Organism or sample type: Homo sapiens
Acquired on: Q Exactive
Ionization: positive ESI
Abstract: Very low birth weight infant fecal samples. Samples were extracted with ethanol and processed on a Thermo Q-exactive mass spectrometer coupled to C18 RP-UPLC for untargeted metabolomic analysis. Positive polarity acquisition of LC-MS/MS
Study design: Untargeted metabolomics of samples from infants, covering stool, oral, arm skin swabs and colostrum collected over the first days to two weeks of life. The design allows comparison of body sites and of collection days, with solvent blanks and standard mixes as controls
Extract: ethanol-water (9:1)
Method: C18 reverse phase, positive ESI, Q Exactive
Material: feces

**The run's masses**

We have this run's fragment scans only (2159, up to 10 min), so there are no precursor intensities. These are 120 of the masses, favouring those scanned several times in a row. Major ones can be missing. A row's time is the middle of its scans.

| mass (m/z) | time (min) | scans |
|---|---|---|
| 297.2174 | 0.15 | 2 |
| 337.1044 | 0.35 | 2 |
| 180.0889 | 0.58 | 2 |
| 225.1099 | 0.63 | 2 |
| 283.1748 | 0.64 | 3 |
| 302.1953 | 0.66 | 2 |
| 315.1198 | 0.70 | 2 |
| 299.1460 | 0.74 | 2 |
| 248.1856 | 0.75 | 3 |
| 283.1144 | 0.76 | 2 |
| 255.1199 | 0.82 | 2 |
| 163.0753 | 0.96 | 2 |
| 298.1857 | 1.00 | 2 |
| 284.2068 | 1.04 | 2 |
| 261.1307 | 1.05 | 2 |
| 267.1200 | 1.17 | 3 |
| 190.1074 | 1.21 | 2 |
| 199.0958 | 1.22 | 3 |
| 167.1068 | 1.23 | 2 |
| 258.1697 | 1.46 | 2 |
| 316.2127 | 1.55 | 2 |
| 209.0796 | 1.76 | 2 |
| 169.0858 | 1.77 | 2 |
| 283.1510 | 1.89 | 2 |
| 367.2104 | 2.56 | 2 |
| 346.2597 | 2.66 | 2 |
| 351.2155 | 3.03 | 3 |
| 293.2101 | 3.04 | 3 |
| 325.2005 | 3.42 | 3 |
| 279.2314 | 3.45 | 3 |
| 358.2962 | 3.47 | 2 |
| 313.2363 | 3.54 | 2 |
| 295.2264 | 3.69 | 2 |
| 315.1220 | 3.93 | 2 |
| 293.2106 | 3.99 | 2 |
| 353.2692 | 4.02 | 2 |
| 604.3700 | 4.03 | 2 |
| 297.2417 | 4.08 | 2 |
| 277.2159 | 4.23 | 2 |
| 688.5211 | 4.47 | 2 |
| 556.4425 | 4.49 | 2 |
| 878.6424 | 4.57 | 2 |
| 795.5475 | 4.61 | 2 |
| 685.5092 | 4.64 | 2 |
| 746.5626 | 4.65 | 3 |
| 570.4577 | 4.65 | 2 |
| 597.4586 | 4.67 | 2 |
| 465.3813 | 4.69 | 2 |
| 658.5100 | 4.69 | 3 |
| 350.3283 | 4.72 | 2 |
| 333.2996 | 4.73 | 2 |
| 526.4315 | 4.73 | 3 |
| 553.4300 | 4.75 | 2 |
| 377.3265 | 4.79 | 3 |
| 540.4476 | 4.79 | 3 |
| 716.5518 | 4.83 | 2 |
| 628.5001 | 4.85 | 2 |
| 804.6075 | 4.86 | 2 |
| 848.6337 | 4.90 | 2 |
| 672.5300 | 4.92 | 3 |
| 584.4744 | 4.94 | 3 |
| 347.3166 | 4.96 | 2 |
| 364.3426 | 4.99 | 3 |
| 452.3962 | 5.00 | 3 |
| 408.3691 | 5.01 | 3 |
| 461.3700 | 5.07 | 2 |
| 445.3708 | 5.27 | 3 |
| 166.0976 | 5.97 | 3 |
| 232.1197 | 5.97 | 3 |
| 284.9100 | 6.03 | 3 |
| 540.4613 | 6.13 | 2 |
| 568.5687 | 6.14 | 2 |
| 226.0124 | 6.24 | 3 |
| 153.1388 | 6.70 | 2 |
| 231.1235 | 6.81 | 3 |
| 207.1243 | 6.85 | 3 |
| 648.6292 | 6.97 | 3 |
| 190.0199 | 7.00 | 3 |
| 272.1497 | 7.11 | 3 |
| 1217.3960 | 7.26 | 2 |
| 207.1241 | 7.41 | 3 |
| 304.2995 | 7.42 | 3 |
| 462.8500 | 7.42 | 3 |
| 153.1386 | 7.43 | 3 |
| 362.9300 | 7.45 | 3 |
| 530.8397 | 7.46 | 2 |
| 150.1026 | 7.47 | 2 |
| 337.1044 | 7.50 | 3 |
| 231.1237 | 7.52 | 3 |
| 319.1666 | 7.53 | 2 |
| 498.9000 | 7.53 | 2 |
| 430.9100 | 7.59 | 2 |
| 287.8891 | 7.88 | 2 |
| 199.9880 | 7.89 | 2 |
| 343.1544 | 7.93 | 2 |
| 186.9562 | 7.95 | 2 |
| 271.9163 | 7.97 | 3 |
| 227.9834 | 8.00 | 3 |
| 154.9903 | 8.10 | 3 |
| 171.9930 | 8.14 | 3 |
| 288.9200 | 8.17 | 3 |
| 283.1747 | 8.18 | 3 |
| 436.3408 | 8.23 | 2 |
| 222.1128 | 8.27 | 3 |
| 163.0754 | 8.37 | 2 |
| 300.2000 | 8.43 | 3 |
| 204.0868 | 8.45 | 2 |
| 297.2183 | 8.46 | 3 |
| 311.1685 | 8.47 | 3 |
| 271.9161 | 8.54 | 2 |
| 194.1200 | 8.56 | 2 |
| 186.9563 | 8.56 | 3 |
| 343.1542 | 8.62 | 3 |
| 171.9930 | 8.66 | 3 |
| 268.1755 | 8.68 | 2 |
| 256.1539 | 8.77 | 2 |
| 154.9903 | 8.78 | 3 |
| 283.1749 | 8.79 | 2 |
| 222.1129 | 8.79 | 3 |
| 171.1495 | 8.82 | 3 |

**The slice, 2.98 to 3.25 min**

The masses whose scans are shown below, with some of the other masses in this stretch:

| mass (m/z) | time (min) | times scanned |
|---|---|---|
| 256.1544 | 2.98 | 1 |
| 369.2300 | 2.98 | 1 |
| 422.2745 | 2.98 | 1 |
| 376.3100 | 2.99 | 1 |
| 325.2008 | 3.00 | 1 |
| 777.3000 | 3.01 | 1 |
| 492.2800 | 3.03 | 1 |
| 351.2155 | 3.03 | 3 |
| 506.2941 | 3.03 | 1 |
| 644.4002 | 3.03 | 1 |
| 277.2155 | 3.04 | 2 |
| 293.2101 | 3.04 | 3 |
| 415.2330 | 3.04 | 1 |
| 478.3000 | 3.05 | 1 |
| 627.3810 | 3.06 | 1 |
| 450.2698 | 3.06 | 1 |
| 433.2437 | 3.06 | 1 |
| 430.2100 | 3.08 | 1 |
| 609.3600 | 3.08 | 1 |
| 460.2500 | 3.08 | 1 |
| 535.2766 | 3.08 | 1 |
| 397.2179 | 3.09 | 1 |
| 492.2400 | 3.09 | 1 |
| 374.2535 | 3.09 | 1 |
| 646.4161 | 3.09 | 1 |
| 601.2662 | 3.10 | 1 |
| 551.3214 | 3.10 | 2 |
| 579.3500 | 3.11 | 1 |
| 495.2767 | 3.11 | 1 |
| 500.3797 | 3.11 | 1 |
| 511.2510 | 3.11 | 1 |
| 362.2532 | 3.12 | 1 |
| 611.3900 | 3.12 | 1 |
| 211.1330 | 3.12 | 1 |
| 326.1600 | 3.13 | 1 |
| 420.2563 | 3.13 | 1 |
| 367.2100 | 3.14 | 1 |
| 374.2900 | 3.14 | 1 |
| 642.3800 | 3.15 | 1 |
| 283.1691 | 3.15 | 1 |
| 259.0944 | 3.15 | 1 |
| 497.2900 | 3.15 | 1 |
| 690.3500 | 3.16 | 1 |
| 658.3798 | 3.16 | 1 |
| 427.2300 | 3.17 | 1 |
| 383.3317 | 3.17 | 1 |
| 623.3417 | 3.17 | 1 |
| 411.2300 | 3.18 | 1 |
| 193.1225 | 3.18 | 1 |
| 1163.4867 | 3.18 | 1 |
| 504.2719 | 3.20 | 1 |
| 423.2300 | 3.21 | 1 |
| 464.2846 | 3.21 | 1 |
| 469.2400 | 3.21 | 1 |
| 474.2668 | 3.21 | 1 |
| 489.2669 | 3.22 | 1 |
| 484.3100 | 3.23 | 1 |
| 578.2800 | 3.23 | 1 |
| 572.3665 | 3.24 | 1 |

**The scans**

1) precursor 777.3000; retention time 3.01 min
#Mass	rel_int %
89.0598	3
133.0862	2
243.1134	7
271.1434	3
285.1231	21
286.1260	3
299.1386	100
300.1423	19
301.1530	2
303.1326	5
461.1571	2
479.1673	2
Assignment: Tentative composition C39H45N4O13+.
Assigned peaks:
  243.1134: C14H15N2O2+
  285.1231: C16H17N2O3+
  299.1386: C17H19N2O3+
  303.1326: C16H19N2O4+

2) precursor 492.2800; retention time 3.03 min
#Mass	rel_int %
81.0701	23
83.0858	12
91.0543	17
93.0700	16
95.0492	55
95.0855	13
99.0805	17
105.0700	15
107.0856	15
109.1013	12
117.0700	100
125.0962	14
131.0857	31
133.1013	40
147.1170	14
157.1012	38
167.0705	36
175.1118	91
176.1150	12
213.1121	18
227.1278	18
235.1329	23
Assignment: Likely formula C23H38O10 ([M+NH4]+, ion C23H42NO10+).
Assigned peaks:
  81.0701: C6H9+
  83.0858: C6H11+
  91.0543: C7H7+
  93.0700: C7H9+
  95.0492: C6H7O+
  95.0855: C7H11+
  99.0805: C6H11O+
  105.0700: C8H9+
  107.0856: C8H11+
  109.1013: C8H13+
  117.0700: C9H9+
  125.0962: C8H13O+
  131.0857: C10H11+
  133.1013: C10H13+
  147.1170: C11H15+
  157.1012: C12H13+
  167.0705: C9H11O3+
  175.1118: C12H15O+
  213.1121: C11H17O4+
  227.1278: C12H19O4+
  235.1329: C14H19O3+

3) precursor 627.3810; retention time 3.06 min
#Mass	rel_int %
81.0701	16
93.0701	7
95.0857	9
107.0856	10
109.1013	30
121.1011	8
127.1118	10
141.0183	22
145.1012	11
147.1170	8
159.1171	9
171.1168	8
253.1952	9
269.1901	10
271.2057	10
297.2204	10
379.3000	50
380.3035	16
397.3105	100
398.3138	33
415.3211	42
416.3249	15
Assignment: By mass alone: 171.1168 C13H15+, 159.1171 C12H15+, 147.1170 C11H15+, 145.1012 C11H13+, 121.1011 C9H13+, 109.1013 C8H13+, 107.0856 C8H11+, 95.0857 C7H11+, 93.0701 C7H9+, 81.0701 C6H9+.

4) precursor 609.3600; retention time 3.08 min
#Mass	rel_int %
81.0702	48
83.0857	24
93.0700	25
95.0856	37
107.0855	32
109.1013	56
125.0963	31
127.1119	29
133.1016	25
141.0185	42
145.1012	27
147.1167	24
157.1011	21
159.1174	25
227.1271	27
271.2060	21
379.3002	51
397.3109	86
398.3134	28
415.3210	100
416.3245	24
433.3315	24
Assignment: Likely formula C33H52O10 ([M+H]+, ion C33H53O10+). A better scan would help confirm this.
Assigned peaks:
  81.0702: C6H9+
  83.0857: C6H11+
  93.0700: C7H9+
  95.0856: C7H11+
  107.0855: C8H11+
  109.1013: C8H13+
  125.0963: C8H13O+
  127.1119: C8H15O+
  133.1016: C10H13+
  141.0185: C6H5O4+
  145.1012: C11H13+
  147.1167: C11H15+
  157.1011: C12H13+
  159.1174: C12H15+
  227.1271: C12H19O4+
  271.2060: C19H27O+
  379.3002: C27H39O+
  397.3109: C27H41O2+
  415.3210: C27H43O3+ (loss of C6H10O7)
  433.3315: C27H45O4+ (loss of C6H8O6)

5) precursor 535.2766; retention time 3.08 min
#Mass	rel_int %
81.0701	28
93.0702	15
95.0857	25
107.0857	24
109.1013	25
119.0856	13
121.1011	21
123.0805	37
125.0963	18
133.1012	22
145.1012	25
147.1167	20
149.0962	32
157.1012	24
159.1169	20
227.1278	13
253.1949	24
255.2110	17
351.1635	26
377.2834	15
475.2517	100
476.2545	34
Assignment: By mass alone: 159.1169 C12H15+, 157.1012 C12H13+, 147.1167 C11H15+, 145.1012 C11H13+, 133.1012 C10H13+, 121.1011 C9H13+, 119.0856 C9H11+, 109.1013 C8H13+, 107.0857 C8H11+, 95.0857 C7H11+, 93.0702 C7H9+, 81.0701 C6H9+.

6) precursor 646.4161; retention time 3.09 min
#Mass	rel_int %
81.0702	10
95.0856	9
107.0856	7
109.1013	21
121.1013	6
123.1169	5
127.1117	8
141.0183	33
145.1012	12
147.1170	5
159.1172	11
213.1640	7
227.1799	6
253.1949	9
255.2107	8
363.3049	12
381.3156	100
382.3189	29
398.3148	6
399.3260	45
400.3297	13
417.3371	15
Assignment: Likely formula C33H56O11 ([M+NH4]+, ion C33H60NO11+).

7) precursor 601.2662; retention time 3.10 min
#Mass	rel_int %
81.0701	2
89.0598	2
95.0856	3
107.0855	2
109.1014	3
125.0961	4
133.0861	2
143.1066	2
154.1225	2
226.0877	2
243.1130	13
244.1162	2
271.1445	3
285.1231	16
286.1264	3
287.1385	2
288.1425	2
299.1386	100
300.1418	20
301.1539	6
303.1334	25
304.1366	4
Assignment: Composition C33H37N4O7+; not identified further. Likely class: Tetrapyrroles and derivatives.
Assigned peaks:
  243.1130: C14H15N2O2+
  285.1231: C16H17N2O3+
  299.1386: C17H19N2O3+
  301.1539: C17H21N2O3+
  303.1334: C16H19N2O4+

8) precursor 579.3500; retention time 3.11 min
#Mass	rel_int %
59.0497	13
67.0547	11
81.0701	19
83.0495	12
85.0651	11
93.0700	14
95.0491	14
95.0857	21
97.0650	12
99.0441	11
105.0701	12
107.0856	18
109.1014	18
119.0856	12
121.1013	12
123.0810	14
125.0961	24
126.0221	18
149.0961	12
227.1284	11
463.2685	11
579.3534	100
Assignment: By mass alone: 123.0810 C8H11O+, 121.1013 C9H13+, 119.0856 C9H11+, 109.1014 C8H13+, 107.0856 C8H11+, 105.0701 C8H9+, 95.0857 C7H11+, 93.0700 C7H9+, 81.0701 C6H9+, 67.0547 C5H7+, 59.0497 C3H7O+. Tentative formulas, best first: C32H51O9+ 0.12; C30H52NaO9+ 0.08. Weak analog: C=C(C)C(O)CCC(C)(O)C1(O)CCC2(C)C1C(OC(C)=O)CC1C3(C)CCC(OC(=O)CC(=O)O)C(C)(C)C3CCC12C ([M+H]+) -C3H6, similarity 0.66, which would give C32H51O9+.

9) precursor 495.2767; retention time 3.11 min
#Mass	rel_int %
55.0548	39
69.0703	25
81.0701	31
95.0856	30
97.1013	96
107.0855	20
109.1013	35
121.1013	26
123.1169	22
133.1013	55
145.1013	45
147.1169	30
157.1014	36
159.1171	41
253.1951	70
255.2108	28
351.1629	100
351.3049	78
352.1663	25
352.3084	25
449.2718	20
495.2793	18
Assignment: Mass differences fit CH2O2 to 449.2718. By mass alone: 159.1171 C12H15+, 157.1014 C12H13+, 147.1169 C11H15+, 145.1013 C11H13+, 133.1013 C10H13+, 123.1169 C9H15+, 121.1013 C9H13+, 109.1013 C8H13+, 107.0855 C8H11+, 97.1013 C7H13+, 95.0856 C7H11+, 81.0701 C6H9+, 69.0703 C5H9+, 55.0548 C4H7+. Tentative formulas, best first: C27H43O6S+ 0.33. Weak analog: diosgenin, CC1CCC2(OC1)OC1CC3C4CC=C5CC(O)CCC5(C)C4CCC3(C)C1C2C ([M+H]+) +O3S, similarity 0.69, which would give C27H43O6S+.

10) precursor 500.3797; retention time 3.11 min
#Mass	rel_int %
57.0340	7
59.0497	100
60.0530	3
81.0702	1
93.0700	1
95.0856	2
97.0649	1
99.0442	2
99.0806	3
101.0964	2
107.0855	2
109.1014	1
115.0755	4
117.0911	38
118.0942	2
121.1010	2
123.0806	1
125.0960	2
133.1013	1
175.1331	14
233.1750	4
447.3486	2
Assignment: Likely PPG (8), CC(O)COC(C)COC(C)COC(C)COC(C)COC(C)COC(C)COC(C)CO (C24H50O9, [M+NH4]+). Likely class: Organooxygen compounds.
Assigned peaks:
  57.0340: C3H5O+
  59.0497: C3H7O+
  115.0755: C6H11O2+
  117.0911: C6H13O2+
  175.1331: C9H19O3+
  233.1750: C12H25O4+
Possible structures for C24H50O9 [M+NH4]+ (probability):
  PPG (8), CC(O)COC(C)COC(C)COC(C)COC(C)COC(C)COC(C)COC(C)CO, p=71%
  CC(O)COC(C)COC(C)COC(C)COCC(C)OCC(C)OCC(C)OCC(C)O, p=6%
  other, p=23%

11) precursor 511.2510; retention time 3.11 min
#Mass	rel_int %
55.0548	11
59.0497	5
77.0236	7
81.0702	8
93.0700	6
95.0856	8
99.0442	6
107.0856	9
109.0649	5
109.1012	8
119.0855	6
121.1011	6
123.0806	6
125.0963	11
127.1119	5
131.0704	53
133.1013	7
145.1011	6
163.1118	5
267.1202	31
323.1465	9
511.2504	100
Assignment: Tentative composition C24H40NaO10+. Another ion of the same compound would help confirm this.
Assigned peaks:
  55.0548: C4H7+
  59.0497: C3H7O+
  77.0236: C2H5O3+
  81.0702: C6H9+
  93.0700: C7H9+
  95.0856: C7H11+
  99.0442: C5H7O2+
  107.0856: C8H11+
  109.0649: C7H9O+
  109.1012: C8H13+
  119.0855: C9H11+
  121.1011: C9H13+
  123.0806: C8H11O+
  125.0963: C8H13O+
  127.1119: C8H15O+
  131.0704: C6H11O3+
  133.1013: C10H13+
  145.1011: C11H13+
  163.1118: C11H15O+
  267.1202: C12H20NaO5+
  323.1465: C15H24NaO6+ (loss of C9H16O4)
  511.2504: precursor

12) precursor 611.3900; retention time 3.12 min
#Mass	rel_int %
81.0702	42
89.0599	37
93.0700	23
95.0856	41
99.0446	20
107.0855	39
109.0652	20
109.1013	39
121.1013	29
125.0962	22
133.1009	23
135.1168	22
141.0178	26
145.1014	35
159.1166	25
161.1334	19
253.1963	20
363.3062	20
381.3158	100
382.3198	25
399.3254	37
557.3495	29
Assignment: By mass alone: 161.1334 C12H17+, 159.1166 C12H15+, 145.1014 C11H13+, 135.1168 C10H15+, 133.1009 C10H13+, 121.1013 C9H13+, 109.1013 C8H13+, 107.0855 C8H11+, 99.0446 C5H7O2+, 95.0856 C7H11+, 93.0700 C7H9+, 89.0599 C4H9O2+, 81.0702 C6H9+. Tentative formulas, best first: C32H55N2O9+ 0.10.

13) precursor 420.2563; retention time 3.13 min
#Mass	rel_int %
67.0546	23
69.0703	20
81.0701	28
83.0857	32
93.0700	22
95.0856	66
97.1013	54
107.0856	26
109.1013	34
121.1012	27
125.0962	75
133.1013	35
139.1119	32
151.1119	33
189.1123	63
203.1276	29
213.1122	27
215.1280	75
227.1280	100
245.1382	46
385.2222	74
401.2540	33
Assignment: Tentative composition C20H38NO8+.
Assigned peaks:
  67.0546: C5H7+
  69.0703: C5H9+
  81.0701: C6H9+
  83.0857: C6H11+
  93.0700: C7H9+
  95.0856: C7H11+
  97.1013: C7H13+
  107.0856: C8H11+
  109.1013: C8H13+
  121.1012: C9H13+
  125.0962: C8H13O+
  133.1013: C10H13+
  139.1119: C9H15O+
  151.1119: C10H15O+
  189.1123: C9H17O4+
  203.1276: C10H19O4+
  213.1122: C11H17O4+
  215.1280: C11H19O4+
  227.1280: C12H19O4+ (loss of C8H19NO4)
  245.1382: C12H21O5+ (loss of C8H17NO3)
  385.2222: C20H33O7+ (loss of H2O + NH3)

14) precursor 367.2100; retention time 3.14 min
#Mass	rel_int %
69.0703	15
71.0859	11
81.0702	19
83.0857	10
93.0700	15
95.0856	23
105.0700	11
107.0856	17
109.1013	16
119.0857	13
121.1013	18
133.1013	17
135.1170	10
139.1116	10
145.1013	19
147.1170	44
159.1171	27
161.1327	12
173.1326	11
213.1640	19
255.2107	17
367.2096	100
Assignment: Tentative composition C20H31O6+. Another ion of the same compound would help confirm this.
Assigned peaks:
  69.0703: C5H9+
  71.0859: C5H11+
  81.0702: C6H9+
  83.0857: C6H11+
  93.0700: C7H9+
  95.0856: C7H11+
  105.0700: C8H9+
  107.0856: C8H11+
  109.1013: C8H13+
  119.0857: C9H11+
  121.1013: C9H13+
  133.1013: C10H13+
  135.1170: C10H15+
  139.1116: C9H15O+
  145.1013: C11H13+
  147.1170: C11H15+
  159.1171: C12H15+
  161.1327: C12H17+
  173.1326: C13H17+ (loss of C7H14O6)
  213.1640: C16H21+ (loss of C4H10O6)
  255.2107: C19H27+ (loss of CH4O6)
  367.2096: precursor

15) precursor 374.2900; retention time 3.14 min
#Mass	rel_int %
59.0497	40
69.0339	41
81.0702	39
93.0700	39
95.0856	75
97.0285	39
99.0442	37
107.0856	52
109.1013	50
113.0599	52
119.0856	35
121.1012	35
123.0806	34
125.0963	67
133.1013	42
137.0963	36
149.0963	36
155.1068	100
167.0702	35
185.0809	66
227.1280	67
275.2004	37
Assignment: Tentative composition C20H40NO5+.
Assigned peaks:
  59.0497: C3H7O+
  69.0339: C4H5O+
  81.0702: C6H9+
  93.0700: C7H9+
  95.0856: C7H11+
  97.0285: C5H5O2+
  99.0442: C5H7O2+
  107.0856: C8H11+
  109.1013: C8H13+
  113.0599: C6H9O2+
  119.0856: C9H11+
  121.1012: C9H13+
  123.0806: C8H11O+
  125.0963: C8H13O+
  133.1013: C10H13+
  137.0963: C9H13O+
  149.0963: C10H13O+
  155.1068: C9H15O2+
  167.0702: C9H11O3+
  185.0809: C9H13O4+
  275.2004: C18H27O2+

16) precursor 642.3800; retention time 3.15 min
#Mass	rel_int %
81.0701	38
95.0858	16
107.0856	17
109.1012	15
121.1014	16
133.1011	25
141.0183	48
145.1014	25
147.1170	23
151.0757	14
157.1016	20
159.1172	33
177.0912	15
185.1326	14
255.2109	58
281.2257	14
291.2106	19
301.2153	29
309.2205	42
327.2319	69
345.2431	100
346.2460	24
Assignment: By mass alone: 159.1172 C12H15+, 157.1016 C12H13+, 147.1170 C11H15+, 145.1014 C11H13+, 133.1011 C10H13+, 121.1014 C9H13+, 109.1012 C8H13+, 107.0856 C8H11+, 95.0858 C7H11+, 81.0701 C6H9+. Tentative formulas, best first: C40H52NO6+ 0.10.

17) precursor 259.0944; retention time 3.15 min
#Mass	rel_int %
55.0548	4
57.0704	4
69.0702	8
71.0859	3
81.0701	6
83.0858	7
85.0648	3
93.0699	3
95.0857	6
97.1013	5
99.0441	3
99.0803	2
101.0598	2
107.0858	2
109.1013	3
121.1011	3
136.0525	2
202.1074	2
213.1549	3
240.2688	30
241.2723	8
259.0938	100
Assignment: Likely formula C13H16O4 ([M+Na]+, ion C13H16NaO4+).
Assigned peaks:
  55.0548: C4H7+
  57.0704: C4H9+
  69.0702: C5H9+ (loss of C8H7NaO4)
  71.0859: C5H11+ (loss of C8H5NaO4)
  81.0701: C6H9+ (loss of C7H7NaO4)
  83.0858: C6H11+ (loss of C7H5NaO4)
  85.0648: C5H9O+ (loss of C8H7NaO3)
  93.0699: C7H9+ (loss of C6H7NaO4)
  95.0857: C7H11+ (loss of C6H5NaO4)
  97.1013: C7H13+ (loss of C6H3NaO4)
  99.0441: C5H7O2+ (loss of C8H9NaO2)
  99.0803: C6H11O+ (loss of C7H5NaO3)
  101.0598: C5H9O2+ (loss of C8H7NaO2)
  107.0858: C8H11+ (loss of C5H5NaO4)
  109.1013: C8H13+ (loss of C5H3NaO4)
  121.1011: C9H13+ (loss of C4H3NaO4)
  259.0938: precursor

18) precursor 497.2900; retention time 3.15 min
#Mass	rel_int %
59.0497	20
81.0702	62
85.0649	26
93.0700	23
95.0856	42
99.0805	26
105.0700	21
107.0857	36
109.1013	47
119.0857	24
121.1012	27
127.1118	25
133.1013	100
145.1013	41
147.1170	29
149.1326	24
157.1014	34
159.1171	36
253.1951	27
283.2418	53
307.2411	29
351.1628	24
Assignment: Tentative formulas, best first: C30H41O6+ 0.70; C23H46O9P+ 0.22. Under C30H41O6+: peaks explained: 307.2411 C23H31+, 283.2418 C21H31+, 253.1951 C19H25+, 159.1171 C12H15+, 157.1014 C12H13+, 149.1326 C11H17+, 147.1170 C11H15+, 145.1013 C11H13+, 133.1013 C10H13+, 127.1118 C8H15O+, 121.1012 C9H13+, 119.0857 C9H11+, 109.1013 C8H13+, 107.0857 C8H11+, 105.0700 C8H9+, 99.0805 C6H11O+, 95.0856 C7H11+, 93.0700 C7H9+, 85.0649 C5H9O+, 81.0702 C6H9+, 59.0497 C3H7O+.

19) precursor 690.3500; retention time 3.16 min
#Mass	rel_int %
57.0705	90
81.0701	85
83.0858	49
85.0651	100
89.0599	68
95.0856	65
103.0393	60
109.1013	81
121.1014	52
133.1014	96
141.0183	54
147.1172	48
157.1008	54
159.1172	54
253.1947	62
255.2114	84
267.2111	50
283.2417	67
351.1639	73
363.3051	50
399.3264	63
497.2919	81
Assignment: By mass alone: 159.1172 C12H15+, 157.1008 C12H13+, 147.1172 C11H15+, 133.1014 C10H13+, 121.1014 C9H13+, 109.1013 C8H13+, 103.0393 C4H7O3+, 95.0856 C7H11+, 89.0599 C4H9O2+, 83.0858 C6H11+, 81.0701 C6H9+, 57.0705 C4H9+. Tentative formulas, best first: C36H52NO12+ 0.17.

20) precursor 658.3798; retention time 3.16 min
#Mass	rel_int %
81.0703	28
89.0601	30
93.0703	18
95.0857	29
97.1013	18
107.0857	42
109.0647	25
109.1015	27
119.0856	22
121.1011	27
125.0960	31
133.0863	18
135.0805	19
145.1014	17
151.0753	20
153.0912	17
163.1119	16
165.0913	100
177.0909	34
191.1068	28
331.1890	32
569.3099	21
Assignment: By mass alone: 145.1014 C11H13+, 121.1011 C9H13+, 119.0856 C9H11+, 109.1015 C8H13+, 107.0857 C8H11+, 97.1013 C7H13+, 95.0857 C7H11+, 93.0703 C7H9+, 89.0601 C4H9O2+, 81.0703 C6H9+. Tentative formulas, best first: C33H56NO12+ 0.18.

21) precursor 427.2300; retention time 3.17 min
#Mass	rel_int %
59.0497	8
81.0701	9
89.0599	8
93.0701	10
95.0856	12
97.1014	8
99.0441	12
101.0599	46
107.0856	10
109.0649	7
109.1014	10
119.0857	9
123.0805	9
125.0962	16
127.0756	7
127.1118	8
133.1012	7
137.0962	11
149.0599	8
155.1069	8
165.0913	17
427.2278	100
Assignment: Likely formula C20H36O8 ([M+Na]+, ion C20H36NaO8+). Another ion of the same compound would help confirm this.
Assigned peaks:
  59.0497: C3H7O+
  81.0701: C6H9+
  89.0599: C4H9O2+
  93.0701: C7H9+
  95.0856: C7H11+
  97.1014: C7H13+
  99.0441: C5H7O2+
  101.0599: C5H9O2+
  107.0856: C8H11+
  109.0649: C7H9O+
  109.1014: C8H13+
  119.0857: C9H11+
  123.0805: C8H11O+
  125.0962: C8H13O+
  127.0756: C7H11O2+
  127.1118: C8H15O+
  133.1012: C10H13+
  137.0962: C9H13O+
  149.0599: C9H9O2+
  155.1069: C9H15O2+
  165.0913: C10H13O2+
  427.2278: precursor

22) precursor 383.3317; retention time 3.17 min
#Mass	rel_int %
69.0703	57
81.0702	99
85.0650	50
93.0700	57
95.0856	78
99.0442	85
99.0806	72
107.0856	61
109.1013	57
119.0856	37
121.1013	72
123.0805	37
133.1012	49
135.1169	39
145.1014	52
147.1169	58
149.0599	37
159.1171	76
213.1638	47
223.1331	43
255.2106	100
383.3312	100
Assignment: Tentative composition C27H43O+.
Assigned peaks:
  69.0703: C5H9+
  81.0702: C6H9+
  85.0650: C5H9O+
  93.0700: C7H9+
  95.0856: C7H11+
  99.0806: C6H11O+
  107.0856: C8H11+
  109.1013: C8H13+
  119.0856: C9H11+
  121.1013: C9H13+
  123.0805: C8H11O+
  133.1012: C10H13+
  135.1169: C10H15+
  145.1014: C11H13+
  147.1169: C11H15+
  159.1171: C12H15+
  213.1638: C16H21+ (loss of C11H22O)
  255.2106: C19H27+ (loss of C8H16O)
  383.3312: precursor

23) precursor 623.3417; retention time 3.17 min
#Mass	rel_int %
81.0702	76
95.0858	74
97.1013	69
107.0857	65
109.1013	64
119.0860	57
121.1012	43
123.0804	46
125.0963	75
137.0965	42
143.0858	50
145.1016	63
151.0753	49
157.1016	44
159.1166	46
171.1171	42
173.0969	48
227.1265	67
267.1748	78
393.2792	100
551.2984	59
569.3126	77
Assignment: Tentative composition C33H51O11+.
Assigned peaks:
  81.0702: C6H9+
  95.0858: C7H11+
  97.1013: C7H13+
  107.0857: C8H11+
  109.1013: C8H13+
  119.0860: C9H11+
  121.1012: C9H13+
  123.0804: C8H11O+
  125.0963: C8H13O+
  137.0965: C9H13O+
  143.0858: C11H11+
  145.1016: C11H13+
  151.0753: C9H11O2+
  157.1016: C12H13+
  159.1166: C12H15+
  171.1171: C13H15+
  173.0969: C12H13O+
  227.1265: C12H19O4+
  267.1748: C19H23O+
  393.2792: C27H37O2+
  551.2984: C33H43O7+
  569.3126: C33H45O8+ (loss of 3 H2O)

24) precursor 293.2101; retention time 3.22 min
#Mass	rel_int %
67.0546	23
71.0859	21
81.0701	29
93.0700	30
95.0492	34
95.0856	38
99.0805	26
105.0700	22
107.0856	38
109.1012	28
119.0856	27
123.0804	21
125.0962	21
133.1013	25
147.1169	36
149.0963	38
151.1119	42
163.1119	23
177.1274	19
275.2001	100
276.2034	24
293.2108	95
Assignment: Composition C18H29O3+; not identified further.
Assigned peaks:
  67.0546: C5H7+
  71.0859: C5H11+
  81.0701: C6H9+
  93.0700: C7H9+
  95.0492: C6H7O+ (loss of C12H22O2)
  95.0856: C7H11+ (loss of C11H18O3)
  99.0805: C6H11O+ (loss of C12H18O2)
  105.0700: C8H9+ (loss of C10H20O3)
  107.0856: C8H11+ (loss of C10H18O3)
  109.1012: C8H13+ (loss of C10H16O3)
  119.0856: C9H11+ (loss of C9H18O3)
  123.0804: C8H11O+ (loss of C10H18O2)
  125.0962: C8H13O+ (loss of C10H16O2)
  133.1013: C10H13+ (loss of C8H16O3)
  147.1169: C11H15+ (loss of C7H14O3)
  149.0963: C10H13O+ (loss of C8H16O2)
  151.1119: C10H15O+ (loss of C8H14O2)
  163.1119: C11H15O+ (loss of C7H14O2)
  177.1274: C12H17O+ (loss of C6H12O2)
  275.2001: C18H27O2+ (loss of H2O)
  293.2108: precursor

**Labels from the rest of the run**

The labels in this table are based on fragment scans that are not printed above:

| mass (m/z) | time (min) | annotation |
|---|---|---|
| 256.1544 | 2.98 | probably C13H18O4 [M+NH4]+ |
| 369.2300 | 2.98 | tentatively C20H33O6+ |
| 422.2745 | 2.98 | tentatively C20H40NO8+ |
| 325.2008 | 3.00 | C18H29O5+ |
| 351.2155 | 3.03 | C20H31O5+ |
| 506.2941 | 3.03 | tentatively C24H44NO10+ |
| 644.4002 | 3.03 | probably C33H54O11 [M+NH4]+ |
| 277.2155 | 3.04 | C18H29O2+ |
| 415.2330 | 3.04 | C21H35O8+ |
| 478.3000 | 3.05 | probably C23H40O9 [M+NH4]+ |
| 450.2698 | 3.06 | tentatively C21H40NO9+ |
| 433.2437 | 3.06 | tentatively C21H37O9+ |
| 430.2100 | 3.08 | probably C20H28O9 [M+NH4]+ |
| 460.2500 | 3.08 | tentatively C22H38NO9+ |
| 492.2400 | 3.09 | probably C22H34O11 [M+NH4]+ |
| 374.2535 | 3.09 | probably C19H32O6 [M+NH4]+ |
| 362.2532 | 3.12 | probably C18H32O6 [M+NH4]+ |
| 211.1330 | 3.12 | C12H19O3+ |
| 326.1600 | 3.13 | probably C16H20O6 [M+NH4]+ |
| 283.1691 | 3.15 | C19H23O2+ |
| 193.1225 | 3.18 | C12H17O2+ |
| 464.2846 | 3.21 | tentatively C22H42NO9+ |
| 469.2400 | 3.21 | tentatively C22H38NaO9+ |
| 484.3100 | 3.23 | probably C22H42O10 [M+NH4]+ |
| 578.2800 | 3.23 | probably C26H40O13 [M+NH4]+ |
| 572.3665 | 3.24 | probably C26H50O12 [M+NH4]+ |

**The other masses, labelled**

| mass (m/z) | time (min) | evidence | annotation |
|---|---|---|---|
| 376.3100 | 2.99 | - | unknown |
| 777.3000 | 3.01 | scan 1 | tentatively C39H45N4O13+ |
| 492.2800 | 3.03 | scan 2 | probably C23H38O10 [M+NH4]+ |
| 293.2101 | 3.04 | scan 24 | C18H29O3+ |
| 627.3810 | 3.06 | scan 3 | unknown |
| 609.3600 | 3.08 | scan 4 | probably C33H52O10 [M+H]+ |
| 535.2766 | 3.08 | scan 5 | unknown |
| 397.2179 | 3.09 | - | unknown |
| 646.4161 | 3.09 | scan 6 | probably C33H56O11 [M+NH4]+ |
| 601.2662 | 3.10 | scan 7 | C33H37N4O7+ |
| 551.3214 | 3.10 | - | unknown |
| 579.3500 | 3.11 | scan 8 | unknown |
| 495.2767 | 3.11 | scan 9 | unknown |
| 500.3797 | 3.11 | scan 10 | likely PPG (8), C24H50O9 [M+NH4]+, usually a lab contaminant |
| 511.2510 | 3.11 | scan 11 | tentatively C24H40NaO10+ |
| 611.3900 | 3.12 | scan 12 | unknown |
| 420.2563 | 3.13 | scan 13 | tentatively C20H38NO8+ |
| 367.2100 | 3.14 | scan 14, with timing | tentatively C20H31O6+, though it may just be [M+Na]+ of the molecule that gives 362.2532 (C18H32O6) |
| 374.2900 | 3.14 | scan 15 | tentatively C20H40NO5+ |
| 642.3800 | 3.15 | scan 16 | unknown |
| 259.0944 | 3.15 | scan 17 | probably C13H16O4 [M+Na]+ |
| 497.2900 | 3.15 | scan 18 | unknown |
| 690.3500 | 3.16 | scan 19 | unknown |
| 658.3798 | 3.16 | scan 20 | unknown |
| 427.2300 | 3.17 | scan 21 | probably C20H36O8 [M+Na]+ |
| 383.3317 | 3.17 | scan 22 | tentatively C27H43O+ |
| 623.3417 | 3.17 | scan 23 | tentatively C33H51O11+ |
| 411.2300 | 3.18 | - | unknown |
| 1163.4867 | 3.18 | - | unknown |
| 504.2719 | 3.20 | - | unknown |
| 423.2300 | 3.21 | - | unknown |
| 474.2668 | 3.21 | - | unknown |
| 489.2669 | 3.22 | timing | probably [M+Na]+ of the molecule that gives 484.3100 (C22H42O10) |

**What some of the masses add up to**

- At 3.23 min, 2 masses probably come from one molecule, C22H42O10: 484.3100 [M+NH4]+ and 489.2669 [M+Na]+.